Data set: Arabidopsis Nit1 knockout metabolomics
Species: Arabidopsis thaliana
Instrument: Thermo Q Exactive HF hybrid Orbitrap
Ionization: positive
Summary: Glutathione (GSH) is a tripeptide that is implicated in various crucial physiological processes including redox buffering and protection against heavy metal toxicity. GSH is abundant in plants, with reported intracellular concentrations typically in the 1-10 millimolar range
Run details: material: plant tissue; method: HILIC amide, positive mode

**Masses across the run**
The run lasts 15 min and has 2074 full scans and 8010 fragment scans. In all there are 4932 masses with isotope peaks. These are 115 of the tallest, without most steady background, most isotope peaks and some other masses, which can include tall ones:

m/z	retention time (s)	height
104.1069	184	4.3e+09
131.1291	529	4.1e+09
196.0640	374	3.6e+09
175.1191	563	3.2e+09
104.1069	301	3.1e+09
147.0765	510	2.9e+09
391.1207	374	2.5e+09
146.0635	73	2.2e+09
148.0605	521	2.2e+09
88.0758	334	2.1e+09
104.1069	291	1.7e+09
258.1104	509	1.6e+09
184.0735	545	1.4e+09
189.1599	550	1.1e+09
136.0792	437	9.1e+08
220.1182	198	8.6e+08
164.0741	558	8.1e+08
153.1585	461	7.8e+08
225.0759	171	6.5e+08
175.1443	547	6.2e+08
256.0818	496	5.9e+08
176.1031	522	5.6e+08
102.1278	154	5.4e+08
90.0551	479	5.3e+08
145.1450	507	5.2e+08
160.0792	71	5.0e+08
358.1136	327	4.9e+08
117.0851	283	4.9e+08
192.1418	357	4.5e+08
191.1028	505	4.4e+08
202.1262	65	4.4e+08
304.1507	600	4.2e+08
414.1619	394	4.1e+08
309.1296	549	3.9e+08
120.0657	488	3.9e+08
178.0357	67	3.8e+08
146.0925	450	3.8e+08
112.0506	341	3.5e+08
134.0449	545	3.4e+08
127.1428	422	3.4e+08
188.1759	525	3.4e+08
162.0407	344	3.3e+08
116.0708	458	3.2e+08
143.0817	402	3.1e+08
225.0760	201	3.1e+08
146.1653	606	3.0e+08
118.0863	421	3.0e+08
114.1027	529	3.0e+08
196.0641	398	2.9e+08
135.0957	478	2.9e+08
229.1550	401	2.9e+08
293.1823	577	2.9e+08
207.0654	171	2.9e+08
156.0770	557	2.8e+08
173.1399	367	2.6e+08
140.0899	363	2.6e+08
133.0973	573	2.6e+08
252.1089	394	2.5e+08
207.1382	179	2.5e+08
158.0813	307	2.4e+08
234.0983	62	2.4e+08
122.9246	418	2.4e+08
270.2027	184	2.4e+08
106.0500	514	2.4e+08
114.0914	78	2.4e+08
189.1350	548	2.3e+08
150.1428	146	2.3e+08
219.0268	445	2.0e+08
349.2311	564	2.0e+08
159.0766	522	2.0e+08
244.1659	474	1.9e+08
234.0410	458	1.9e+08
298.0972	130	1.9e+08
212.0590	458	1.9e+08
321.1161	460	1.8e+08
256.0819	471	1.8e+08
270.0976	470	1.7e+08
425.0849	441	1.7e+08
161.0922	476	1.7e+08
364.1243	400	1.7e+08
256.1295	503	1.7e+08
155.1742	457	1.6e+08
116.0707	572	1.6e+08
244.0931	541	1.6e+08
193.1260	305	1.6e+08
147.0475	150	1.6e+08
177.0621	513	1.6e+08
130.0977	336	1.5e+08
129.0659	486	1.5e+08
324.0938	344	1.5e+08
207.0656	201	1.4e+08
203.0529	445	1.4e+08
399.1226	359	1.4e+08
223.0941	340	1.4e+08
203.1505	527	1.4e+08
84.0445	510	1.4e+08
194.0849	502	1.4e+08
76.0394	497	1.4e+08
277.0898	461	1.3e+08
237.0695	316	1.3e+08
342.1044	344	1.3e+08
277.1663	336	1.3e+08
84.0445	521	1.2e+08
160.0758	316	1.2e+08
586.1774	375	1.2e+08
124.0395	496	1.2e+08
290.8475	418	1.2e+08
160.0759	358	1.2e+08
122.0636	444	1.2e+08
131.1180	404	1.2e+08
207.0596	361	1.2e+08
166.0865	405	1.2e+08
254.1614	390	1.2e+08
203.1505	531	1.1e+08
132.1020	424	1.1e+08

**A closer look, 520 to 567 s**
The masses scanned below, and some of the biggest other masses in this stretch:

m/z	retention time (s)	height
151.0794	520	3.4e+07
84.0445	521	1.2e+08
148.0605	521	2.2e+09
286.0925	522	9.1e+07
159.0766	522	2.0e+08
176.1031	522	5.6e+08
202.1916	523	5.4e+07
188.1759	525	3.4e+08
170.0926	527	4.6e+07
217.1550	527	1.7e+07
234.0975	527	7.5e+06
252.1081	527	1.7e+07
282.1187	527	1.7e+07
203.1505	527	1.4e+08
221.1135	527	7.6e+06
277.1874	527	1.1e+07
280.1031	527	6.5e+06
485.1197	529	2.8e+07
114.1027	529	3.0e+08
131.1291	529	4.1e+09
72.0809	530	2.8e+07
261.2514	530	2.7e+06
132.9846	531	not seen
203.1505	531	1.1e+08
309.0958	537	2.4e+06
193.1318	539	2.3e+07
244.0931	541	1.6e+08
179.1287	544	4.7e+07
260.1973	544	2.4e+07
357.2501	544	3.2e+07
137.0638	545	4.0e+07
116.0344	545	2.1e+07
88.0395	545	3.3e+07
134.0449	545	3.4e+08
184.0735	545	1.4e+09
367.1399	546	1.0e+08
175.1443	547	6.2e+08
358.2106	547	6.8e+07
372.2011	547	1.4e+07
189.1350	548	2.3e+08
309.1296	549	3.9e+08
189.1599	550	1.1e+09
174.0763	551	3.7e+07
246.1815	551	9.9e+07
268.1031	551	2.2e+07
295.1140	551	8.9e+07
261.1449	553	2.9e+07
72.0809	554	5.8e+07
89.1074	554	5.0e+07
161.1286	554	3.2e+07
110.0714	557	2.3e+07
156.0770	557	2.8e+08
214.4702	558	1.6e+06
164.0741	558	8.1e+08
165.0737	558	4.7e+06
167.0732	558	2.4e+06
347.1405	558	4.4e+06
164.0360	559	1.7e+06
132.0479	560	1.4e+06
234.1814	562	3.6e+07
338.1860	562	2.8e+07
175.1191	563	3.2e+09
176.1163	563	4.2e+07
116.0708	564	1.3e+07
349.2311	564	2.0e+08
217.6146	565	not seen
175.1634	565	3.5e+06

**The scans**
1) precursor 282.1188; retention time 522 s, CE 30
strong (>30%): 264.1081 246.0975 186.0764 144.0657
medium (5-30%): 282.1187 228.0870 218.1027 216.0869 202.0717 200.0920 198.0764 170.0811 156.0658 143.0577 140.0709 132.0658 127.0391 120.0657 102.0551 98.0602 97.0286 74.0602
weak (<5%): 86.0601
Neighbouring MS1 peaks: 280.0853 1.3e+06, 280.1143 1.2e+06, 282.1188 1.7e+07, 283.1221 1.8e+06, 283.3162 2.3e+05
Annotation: Likely formula C10H19NO8 ([M+H]+, ion C10H20NO8+). Estimated probability 1.00.
Peak formulas, by exact mass: 74.0602 = C3H8NO+; 86.0601 = C4H8NO+; 97.0286 = C5H5O2+; 98.0602 = C5H8NO+; 102.0551 = C4H8NO2+; 120.0657 = C4H10NO3+; 127.0391 = C6H7O3+; 132.0658 = C5H10NO3+; 140.0709 = C7H10NO2+; 144.0657 = C6H10NO3+; 156.0658 = C7H10NO3+; 170.0811 = C8H12NO3+; 186.0764 = C8H12NO4+; 198.0764 = C9H12NO4+; 200.0920 = C9H14NO4+; 202.0717 = C8H12NO5+; 216.0869 = C9H14NO5+; 218.1027 = C9H16NO5+; 228.0870 = C10H14NO5+; 246.0975 = C10H16NO6+; 264.1081 = C10H18NO7+; 282.1187 = precursor
Possible structures for C10H19NO8 [M+H]+ (probability): CC(O)C(NCC1(O)OCC(O)C(O)C1O)C(=O)O: 0.09; CC(O)C(NCC(=O)C(O)C(O)C(O)CO)C(=O)O: 0.06; CC(O)C(NC(C=O)C(O)C(O)C(O)CO)C(=O)O (in silico): 0.06; N-(1-Deoxy-1-fructosyl)threonine, CC(O)C(NCC1(O)OC(CO)C(O)C1O)C(=O)O: 0.04; not listed: 0.75

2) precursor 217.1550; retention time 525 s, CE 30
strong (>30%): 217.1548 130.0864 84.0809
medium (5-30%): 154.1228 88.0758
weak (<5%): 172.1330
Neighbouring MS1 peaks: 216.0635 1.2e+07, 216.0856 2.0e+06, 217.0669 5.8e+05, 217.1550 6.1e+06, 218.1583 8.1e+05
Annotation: Likely formula C10H20N2O3 ([M+H]+, ion C10H21N2O3+). Estimated probability 0.98. Class: Carboxylic acids and derivatives.
Peak formulas, by exact mass: 84.0809 = C5H10N+; 88.0758 = C4H10NO+; 130.0864 = C6H12NO2+; 154.1228 = C9H16NO+; 172.1330 = C9H18NO2+; 217.1548 = precursor
Possible structures for C10H20N2O3 [M+H]+ (probability): 2-amino-6-morpholin-4-ylhexanoic acid, NC(CCCCN1CCOCC1)C(=O)O: 0.06; NC(CCCCNCCCC=O)C(=O)O (in silico): 0.04; not listed: 0.90

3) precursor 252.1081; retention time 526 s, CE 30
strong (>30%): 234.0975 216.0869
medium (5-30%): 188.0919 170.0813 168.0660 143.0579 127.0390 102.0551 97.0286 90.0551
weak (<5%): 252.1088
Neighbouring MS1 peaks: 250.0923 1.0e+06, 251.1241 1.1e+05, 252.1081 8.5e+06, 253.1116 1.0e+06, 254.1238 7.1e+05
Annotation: Likely formula C9H17NO7 ([M+H]+, ion C9H18NO7+). Estimated probability 1.00. Class: Carboxylic acids and derivatives.
Peak formulas, by exact mass: 90.0551 = C3H8NO2+; 97.0286 = C5H5O2+; 102.0551 = C4H8NO2+; 127.0390 = C6H7O3+; 168.0660 = C8H10NO3+; 170.0813 = C8H12NO3+; 188.0919 = C8H14NO4+; 216.0869 = C9H14NO5+; 234.0975 = C9H16NO6+; 252.1088 = precursor
Possible structures for C9H17NO7 [M+H]+ (probability): N-(1-Deoxy-1-fructosyl)alanine, CC(NCC1(O)OC(CO)C(O)C1O)C(=O)O: 0.21; N-(1-deoxy-fructopyranos-1-yl)-alanine betaine, CC(NCC1(O)OCC(O)C(O)C1O)C(=O)O: 0.16; CC(NC(C=O)C(O)C(O)C(O)CO)C(=O)O: 0.14; CC(NCC(=O)C(O)C(O)C(O)CO)C(=O)O: 0.04; not listed: 0.45

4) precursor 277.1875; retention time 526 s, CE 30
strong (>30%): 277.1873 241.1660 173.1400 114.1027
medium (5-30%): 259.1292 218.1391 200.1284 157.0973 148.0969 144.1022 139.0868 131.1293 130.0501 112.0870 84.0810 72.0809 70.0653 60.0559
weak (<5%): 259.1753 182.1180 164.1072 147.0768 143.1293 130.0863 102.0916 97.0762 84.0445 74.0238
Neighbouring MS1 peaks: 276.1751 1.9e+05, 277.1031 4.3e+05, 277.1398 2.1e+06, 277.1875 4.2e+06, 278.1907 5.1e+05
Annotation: Likely formula C11H24N4O4 ([M+H]+, ion C11H25N4O4+). Estimated probability 0.92.
Peak formulas, by exact mass: 70.0653 = C4H8N+; 72.0809 = C4H10N+; 74.0238 = C2H4NO2+; 84.0445 = C4H6NO+; 84.0810 = C5H10N+; 97.0762 = C5H9N2+; 102.0916 = C5H12NO+; 112.0870 = C5H10N3+; 114.1027 = C5H12N3+; 130.0501 = C5H8NO3+; 130.0863 = C6H12NO2+; 131.1293 = C5H15N4+; 139.0868 = C7H11N2O+; 143.1293 = C6H15N4+; 144.1022 = C7H14NO2+; 147.0768 = C5H11N2O3+; 148.0969 = C6H14NO3+; 157.0973 = C7H13N2O2+; 164.1072 = C10H14NO+; 173.1400 = C7H17N4O+; 182.1180 = C10H16NO2+; 200.1284 = C10H18NO3+; 218.1391 = C10H20NO4+; 241.1660 = C11H21N4O2+; 277.1873 = precursor

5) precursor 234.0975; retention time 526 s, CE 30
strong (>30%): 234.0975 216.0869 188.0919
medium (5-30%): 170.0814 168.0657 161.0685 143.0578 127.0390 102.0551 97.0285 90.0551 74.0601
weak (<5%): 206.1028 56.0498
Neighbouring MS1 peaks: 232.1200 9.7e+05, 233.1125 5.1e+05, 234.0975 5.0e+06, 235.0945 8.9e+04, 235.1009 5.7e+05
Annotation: Comes out with scan 3, and the two masses fit one molecule, C9H17NO7, as [M+H]+ there and [M+H-H2O]+ here. The ion is then C9H16NO6+.
Peak formulas, by exact mass: 56.0498 = C3H6N+; 74.0601 = C3H8NO+; 90.0551 = C3H8NO2+; 97.0285 = C5H5O2+; 102.0551 = C4H8NO2+; 127.0390 = C6H7O3+; 168.0657 = C8H10NO3+; 170.0814 = C8H12NO3+; 188.0919 = C8H14NO4+; 206.1028 = C8H16NO5+; 216.0869 = C9H14NO5+; 234.0975 = precursor

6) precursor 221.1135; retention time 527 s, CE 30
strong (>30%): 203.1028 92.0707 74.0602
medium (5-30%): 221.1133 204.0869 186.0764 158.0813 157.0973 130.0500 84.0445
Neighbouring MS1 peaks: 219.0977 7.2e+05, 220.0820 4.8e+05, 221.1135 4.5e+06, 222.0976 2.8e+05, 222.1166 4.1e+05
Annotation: Likely formula C8H16N2O5 ([M+H]+, ion C8H17N2O5+). Estimated probability 1.00. Class: Carboxylic acids and derivatives.
Peak formulas, by exact mass: 74.0602 = C3H8NO+; 84.0445 = C4H6NO+; 92.0707 = C3H10NO2+; 130.0500 = C5H8NO3+; 157.0973 = C7H13N2O2+; 158.0813 = C7H12NO3+; 186.0764 = C8H12NO4+; 203.1028 = C8H15N2O4+; 204.0869 = C8H14NO5+; 221.1133 = precursor
Possible structures for C8H16N2O5 [M+H]+ (probability): CC(NC(=O)CCC(N)C(=O)O)C(O)O (in silico): 0.14; NC(CCC(=O)NC(CO)CO)C(=O)O (in silico): 0.07; not listed: 0.79

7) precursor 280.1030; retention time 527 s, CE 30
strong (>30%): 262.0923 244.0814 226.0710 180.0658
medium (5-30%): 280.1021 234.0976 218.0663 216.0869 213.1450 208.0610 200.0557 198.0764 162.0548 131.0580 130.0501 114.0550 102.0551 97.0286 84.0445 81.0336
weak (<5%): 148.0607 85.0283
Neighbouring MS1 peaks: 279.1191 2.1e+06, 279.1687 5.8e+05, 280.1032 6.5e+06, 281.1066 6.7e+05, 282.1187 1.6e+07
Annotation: Likely formula C10H17NO8 ([M+H]+, ion C10H18NO8+). Estimated probability 0.97. Class: Carboxylic acids and derivatives.
Peak formulas, by exact mass: 81.0336 = C5H5O+; 84.0445 = C4H6NO+; 85.0283 = C4H5O2+; 97.0286 = C5H5O2+; 102.0551 = C4H8NO2+; 114.0550 = C5H8NO2+; 130.0501 = C5H8NO3+; 148.0607 = C5H10NO4+; 162.0548 = C9H8NO2+; 180.0658 = C9H10NO3+; 198.0764 = C9H12NO4+; 200.0557 = C8H10NO5+; 208.0610 = C10H10NO4+; 216.0869 = C9H14NO5+; 218.0663 = C8H12NO6+; 226.0710 = C10H12NO5+; 234.0976 = C9H16NO6+; 244.0814 = C10H14NO6+; 262.0923 = C10H16NO7+; 280.1021 = precursor
Possible structures for C10H17NO8 [M+H]+ (probability): O=C(O)CCC(NCC1(O)OCC(O)C1O)C(=O)O (in silico): 0.07; O=C(O)CCC(NCC(=O)C(O)C(O)CO)C(=O)O (in silico): 0.04; NC(CCC(=O)O)C(=O)OCC1OC(O)C(O)C1O: 0.04; not listed: 0.85

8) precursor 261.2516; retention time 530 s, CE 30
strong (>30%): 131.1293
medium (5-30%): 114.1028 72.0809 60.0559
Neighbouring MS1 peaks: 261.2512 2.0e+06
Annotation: Ion formula C10H29N8+; adduct and structure open. Estimated probability 0.99. Class: Organonitrogen compounds.
Peak formulas, by exact mass: 72.0809 = C4H10N+; 114.1028 = C5H12N3+; 131.1293 = C5H15N4+

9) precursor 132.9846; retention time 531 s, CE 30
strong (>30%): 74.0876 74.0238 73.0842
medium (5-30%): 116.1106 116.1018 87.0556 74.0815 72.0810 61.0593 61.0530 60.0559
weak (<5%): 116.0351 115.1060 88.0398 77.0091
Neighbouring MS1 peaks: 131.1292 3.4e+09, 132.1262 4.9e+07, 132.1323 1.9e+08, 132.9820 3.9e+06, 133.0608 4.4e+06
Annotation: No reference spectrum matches. No formula scored well. The spectrum may be mixed.

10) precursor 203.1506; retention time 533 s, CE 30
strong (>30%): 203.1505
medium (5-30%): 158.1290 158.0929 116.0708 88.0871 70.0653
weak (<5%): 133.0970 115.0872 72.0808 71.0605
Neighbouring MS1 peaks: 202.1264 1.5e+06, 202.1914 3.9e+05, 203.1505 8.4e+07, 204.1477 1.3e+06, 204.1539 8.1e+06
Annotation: Ion formula C8H19N4O2+; adduct and structure open. Estimated probability 1.00. Class: Carboxylic acids and derivatives.
Peak formulas, by exact mass: 70.0653 = C4H8N+; 71.0605 = C3H7N2+; 72.0808 = C4H10N+; 88.0871 = C3H10N3+; 115.0872 = C5H11N2O+; 116.0708 = C5H10NO2+; 133.0970 = C5H13N2O2+; 158.0929 = C6H12N3O2+; 158.1290 = C7H16N3O+; 203.1505 = precursor

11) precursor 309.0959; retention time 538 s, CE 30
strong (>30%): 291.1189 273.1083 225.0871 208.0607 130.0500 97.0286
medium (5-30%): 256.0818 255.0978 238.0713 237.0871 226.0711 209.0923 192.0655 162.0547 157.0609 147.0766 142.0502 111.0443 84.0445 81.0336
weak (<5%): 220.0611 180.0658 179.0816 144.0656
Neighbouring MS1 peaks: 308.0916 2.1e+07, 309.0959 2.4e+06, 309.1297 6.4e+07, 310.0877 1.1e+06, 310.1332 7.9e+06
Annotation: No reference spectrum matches. No formula scored well. By mass alone: 157.0609 C6H9N2O3+, 147.0766 C5H11N2O3+, 142.0502 C6H8NO3+, 130.0500 C5H8NO3+, 111.0443 C6H7O2+, 97.0286 C5H5O2+, 84.0445 C4H6NO+, 81.0336 C5H5O+. The spectrum may be mixed.

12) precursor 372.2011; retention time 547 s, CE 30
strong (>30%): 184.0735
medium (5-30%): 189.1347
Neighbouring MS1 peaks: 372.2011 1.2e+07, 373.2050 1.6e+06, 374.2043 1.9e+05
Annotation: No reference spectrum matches. No formula scored well.

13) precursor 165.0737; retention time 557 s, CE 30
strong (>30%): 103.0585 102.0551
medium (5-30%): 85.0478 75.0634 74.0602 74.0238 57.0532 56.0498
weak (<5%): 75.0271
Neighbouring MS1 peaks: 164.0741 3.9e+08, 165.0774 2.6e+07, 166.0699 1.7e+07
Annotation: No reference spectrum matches. No formula scored well. By mass alone: 74.0602 C3H8NO+, 56.0498 C3H6N+. The spectrum may be mixed.

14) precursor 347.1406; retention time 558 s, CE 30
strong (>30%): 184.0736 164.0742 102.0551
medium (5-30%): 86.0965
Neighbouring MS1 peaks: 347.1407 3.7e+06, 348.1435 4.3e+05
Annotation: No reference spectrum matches. No formula scored well. By mass alone: 102.0551 C4H8NO2+, 86.0965 C5H12N+.

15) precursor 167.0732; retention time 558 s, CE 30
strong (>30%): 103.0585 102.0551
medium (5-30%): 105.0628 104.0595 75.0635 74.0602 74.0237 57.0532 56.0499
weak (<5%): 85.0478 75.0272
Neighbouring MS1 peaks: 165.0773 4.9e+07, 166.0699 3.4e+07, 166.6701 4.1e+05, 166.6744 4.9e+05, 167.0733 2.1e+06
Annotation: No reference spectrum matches. No formula scored well.

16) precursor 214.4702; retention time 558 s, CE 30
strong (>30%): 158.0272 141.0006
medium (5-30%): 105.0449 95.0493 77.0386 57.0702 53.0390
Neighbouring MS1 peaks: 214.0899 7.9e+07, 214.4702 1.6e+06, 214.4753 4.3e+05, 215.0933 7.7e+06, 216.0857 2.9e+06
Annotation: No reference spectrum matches. No formula scored well. The spectrum may be mixed.

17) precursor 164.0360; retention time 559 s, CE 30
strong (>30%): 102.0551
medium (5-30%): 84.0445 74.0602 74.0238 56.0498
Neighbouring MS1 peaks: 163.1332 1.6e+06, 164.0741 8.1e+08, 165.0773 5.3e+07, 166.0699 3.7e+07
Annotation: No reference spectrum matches. No formula scored well. By mass alone: 102.0551 C4H8NO2+, 84.0445 C4H6NO+, 74.0602 C3H8NO+, 74.0238 C2H4NO2+, 56.0498 C3H6N+. The spectrum may be mixed.

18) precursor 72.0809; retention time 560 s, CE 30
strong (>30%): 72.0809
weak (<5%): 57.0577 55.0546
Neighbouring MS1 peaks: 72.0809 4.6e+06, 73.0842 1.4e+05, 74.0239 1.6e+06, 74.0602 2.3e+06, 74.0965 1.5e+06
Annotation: Ion formula C4H10N+; adduct and structure open. Possibly formed in the source. Estimated probability 1.00.
Peak formulas, by exact mass: 55.0546 = C4H7+; 72.0809 = precursor

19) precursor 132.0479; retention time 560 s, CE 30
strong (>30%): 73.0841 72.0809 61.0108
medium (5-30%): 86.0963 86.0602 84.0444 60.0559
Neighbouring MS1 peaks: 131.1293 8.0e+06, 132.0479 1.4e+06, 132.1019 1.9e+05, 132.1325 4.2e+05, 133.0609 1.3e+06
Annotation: Ion formula probably C5H10NOS+. Estimated probability 0.73.
Peak formulas, by exact mass: 61.0108 = C2H5S+; 72.0809 = C4H10N+; 84.0444 = C4H6NO+; 86.0602 = C4H8NO+
Possible structures (probability): Methionine, CSCCC(N)C(=O)O as [M+H-H2O]+: 0.18; 3-ethyl-1,3-thiazolidin-2-one, CCN1CCSC1=O as [M+H]+: 0.04; not listed: 0.78

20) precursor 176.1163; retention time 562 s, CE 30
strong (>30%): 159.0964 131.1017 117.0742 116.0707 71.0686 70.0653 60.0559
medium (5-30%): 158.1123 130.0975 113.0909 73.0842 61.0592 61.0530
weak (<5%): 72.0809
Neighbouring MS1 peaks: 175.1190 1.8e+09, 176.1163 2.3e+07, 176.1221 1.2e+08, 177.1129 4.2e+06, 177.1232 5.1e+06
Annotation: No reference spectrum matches. No formula scored well. By mass alone: 116.0707 C5H10NO2+, 70.0653 C4H8N+. The spectrum may be mixed.

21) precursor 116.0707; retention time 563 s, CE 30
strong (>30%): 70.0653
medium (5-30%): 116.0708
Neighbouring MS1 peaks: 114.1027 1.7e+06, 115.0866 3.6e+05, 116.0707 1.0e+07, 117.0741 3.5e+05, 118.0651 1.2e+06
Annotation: Ion formula C5H10NO2+; adduct and structure open. Possibly formed in the source. Estimated probability 0.98.
Peak formulas, by exact mass: 70.0653 = C4H8N+; 116.0708 = precursor

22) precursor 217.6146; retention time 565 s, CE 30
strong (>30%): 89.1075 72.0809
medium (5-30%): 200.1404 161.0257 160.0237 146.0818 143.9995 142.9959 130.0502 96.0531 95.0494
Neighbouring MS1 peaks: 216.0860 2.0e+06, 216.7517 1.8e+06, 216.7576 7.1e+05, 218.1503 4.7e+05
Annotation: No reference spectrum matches. No formula scored well.

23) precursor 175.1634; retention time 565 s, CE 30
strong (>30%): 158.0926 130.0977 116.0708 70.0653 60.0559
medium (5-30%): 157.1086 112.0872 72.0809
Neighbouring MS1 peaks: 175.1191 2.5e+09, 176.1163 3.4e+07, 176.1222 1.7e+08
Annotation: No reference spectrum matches. No formula scored well. The spectrum may be mixed.

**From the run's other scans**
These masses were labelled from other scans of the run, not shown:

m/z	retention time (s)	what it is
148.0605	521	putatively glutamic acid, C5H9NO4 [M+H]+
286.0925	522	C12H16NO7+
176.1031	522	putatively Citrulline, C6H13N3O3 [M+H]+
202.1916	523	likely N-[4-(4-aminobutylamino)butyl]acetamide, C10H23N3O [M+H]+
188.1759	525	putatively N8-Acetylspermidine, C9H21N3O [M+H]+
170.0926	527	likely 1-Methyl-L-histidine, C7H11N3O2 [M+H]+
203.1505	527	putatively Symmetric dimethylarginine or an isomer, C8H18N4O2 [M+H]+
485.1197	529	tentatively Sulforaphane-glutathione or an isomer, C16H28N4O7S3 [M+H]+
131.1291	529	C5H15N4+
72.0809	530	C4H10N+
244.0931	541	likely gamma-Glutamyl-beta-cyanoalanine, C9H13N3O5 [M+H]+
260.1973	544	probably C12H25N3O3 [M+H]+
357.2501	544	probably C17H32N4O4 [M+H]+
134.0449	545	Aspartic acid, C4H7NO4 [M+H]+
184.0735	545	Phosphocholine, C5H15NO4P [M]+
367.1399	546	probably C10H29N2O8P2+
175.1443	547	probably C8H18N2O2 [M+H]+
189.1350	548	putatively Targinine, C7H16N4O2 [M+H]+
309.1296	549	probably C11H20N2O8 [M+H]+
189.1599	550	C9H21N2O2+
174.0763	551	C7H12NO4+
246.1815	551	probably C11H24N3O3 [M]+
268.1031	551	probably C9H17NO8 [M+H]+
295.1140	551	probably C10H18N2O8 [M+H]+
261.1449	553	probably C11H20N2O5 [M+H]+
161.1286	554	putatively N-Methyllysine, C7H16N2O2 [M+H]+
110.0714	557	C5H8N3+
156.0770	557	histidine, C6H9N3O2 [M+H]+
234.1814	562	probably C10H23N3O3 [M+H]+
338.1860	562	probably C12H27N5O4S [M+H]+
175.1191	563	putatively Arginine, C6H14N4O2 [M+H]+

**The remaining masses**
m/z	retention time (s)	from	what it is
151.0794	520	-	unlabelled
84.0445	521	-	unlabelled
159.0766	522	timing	probably [M+H-NH3]+ of the molecule that gives 176.1031 (putatively Citrulline)
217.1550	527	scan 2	probably C10H20N2O3 [M+H]+
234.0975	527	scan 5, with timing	probably [M+H-H2O]+ of the molecule that gives 252.1081 (C9H17NO7)
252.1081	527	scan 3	probably C9H17NO7 [M+H]+
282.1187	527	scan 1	probably C10H19NO8 [M+H]+
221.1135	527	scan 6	probably C8H16N2O5 [M+H]+
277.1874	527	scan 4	probably C11H24N4O4 [M+H]+
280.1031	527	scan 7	probably C10H17NO8 [M+H]+
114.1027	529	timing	probably [M+H-NH3]+ of the molecule that gives 131.1291 (C5H14N4)
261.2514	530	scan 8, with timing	probably [2M+H]+ of the molecule that gives 131.1291 (C5H14N4)
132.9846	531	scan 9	unlabelled
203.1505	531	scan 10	C8H19N4O2+
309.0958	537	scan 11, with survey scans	probably an isotope peak of 308.0916
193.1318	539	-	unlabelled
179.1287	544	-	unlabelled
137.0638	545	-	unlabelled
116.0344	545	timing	probably [M+H-H2O]+ of the molecule that gives 134.0449 (Aspartic acid)
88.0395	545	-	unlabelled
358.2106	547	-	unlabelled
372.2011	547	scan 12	unlabelled
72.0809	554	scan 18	C4H10N+
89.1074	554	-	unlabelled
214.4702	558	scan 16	unlabelled
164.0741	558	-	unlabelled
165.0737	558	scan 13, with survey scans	probably an isotope peak of 164.0741
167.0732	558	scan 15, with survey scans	probably an isotope peak of 164.0741
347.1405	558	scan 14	unlabelled
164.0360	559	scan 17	unlabelled
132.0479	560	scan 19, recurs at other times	tentatively C5H10NOS+ (perhaps background, or a peak's tail)
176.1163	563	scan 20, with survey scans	probably an isotope peak of 175.1191
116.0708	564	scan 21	probably C5H10NO2+
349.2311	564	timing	probably [2M+H]+ of the molecule that gives 175.1191 (putatively Arginine)
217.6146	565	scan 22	unlabelled
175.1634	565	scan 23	unlabelled

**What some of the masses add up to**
- At 522 s, 2 masses probably come from one molecule, putatively Citrulline (C6H13N3O3): 176.1031 [M+H]+ and 159.0766 [M+H-NH3]+.
- At 527 s, 2 masses probably come from one molecule, C9H17NO7: 252.1081 [M+H]+ and 234.0975 [M+H-H2O]+.
- At 529 s, 3 masses probably come from one molecule, C5H14N4: 131.1291 [M+H]+, 261.2514 [2M+H]+ and 114.1027 [M+H-NH3]+.
- At 545 s, 2 masses probably come from one molecule, Aspartic acid (C4H7NO4): 134.0449 [M+H]+ and 116.0344 [M+H-H2O]+.
- At 563 s, 2 masses probably come from one molecule, putatively Arginine (C6H14N4O2): 175.1191 [M+H]+ and 349.2311 [2M+H]+.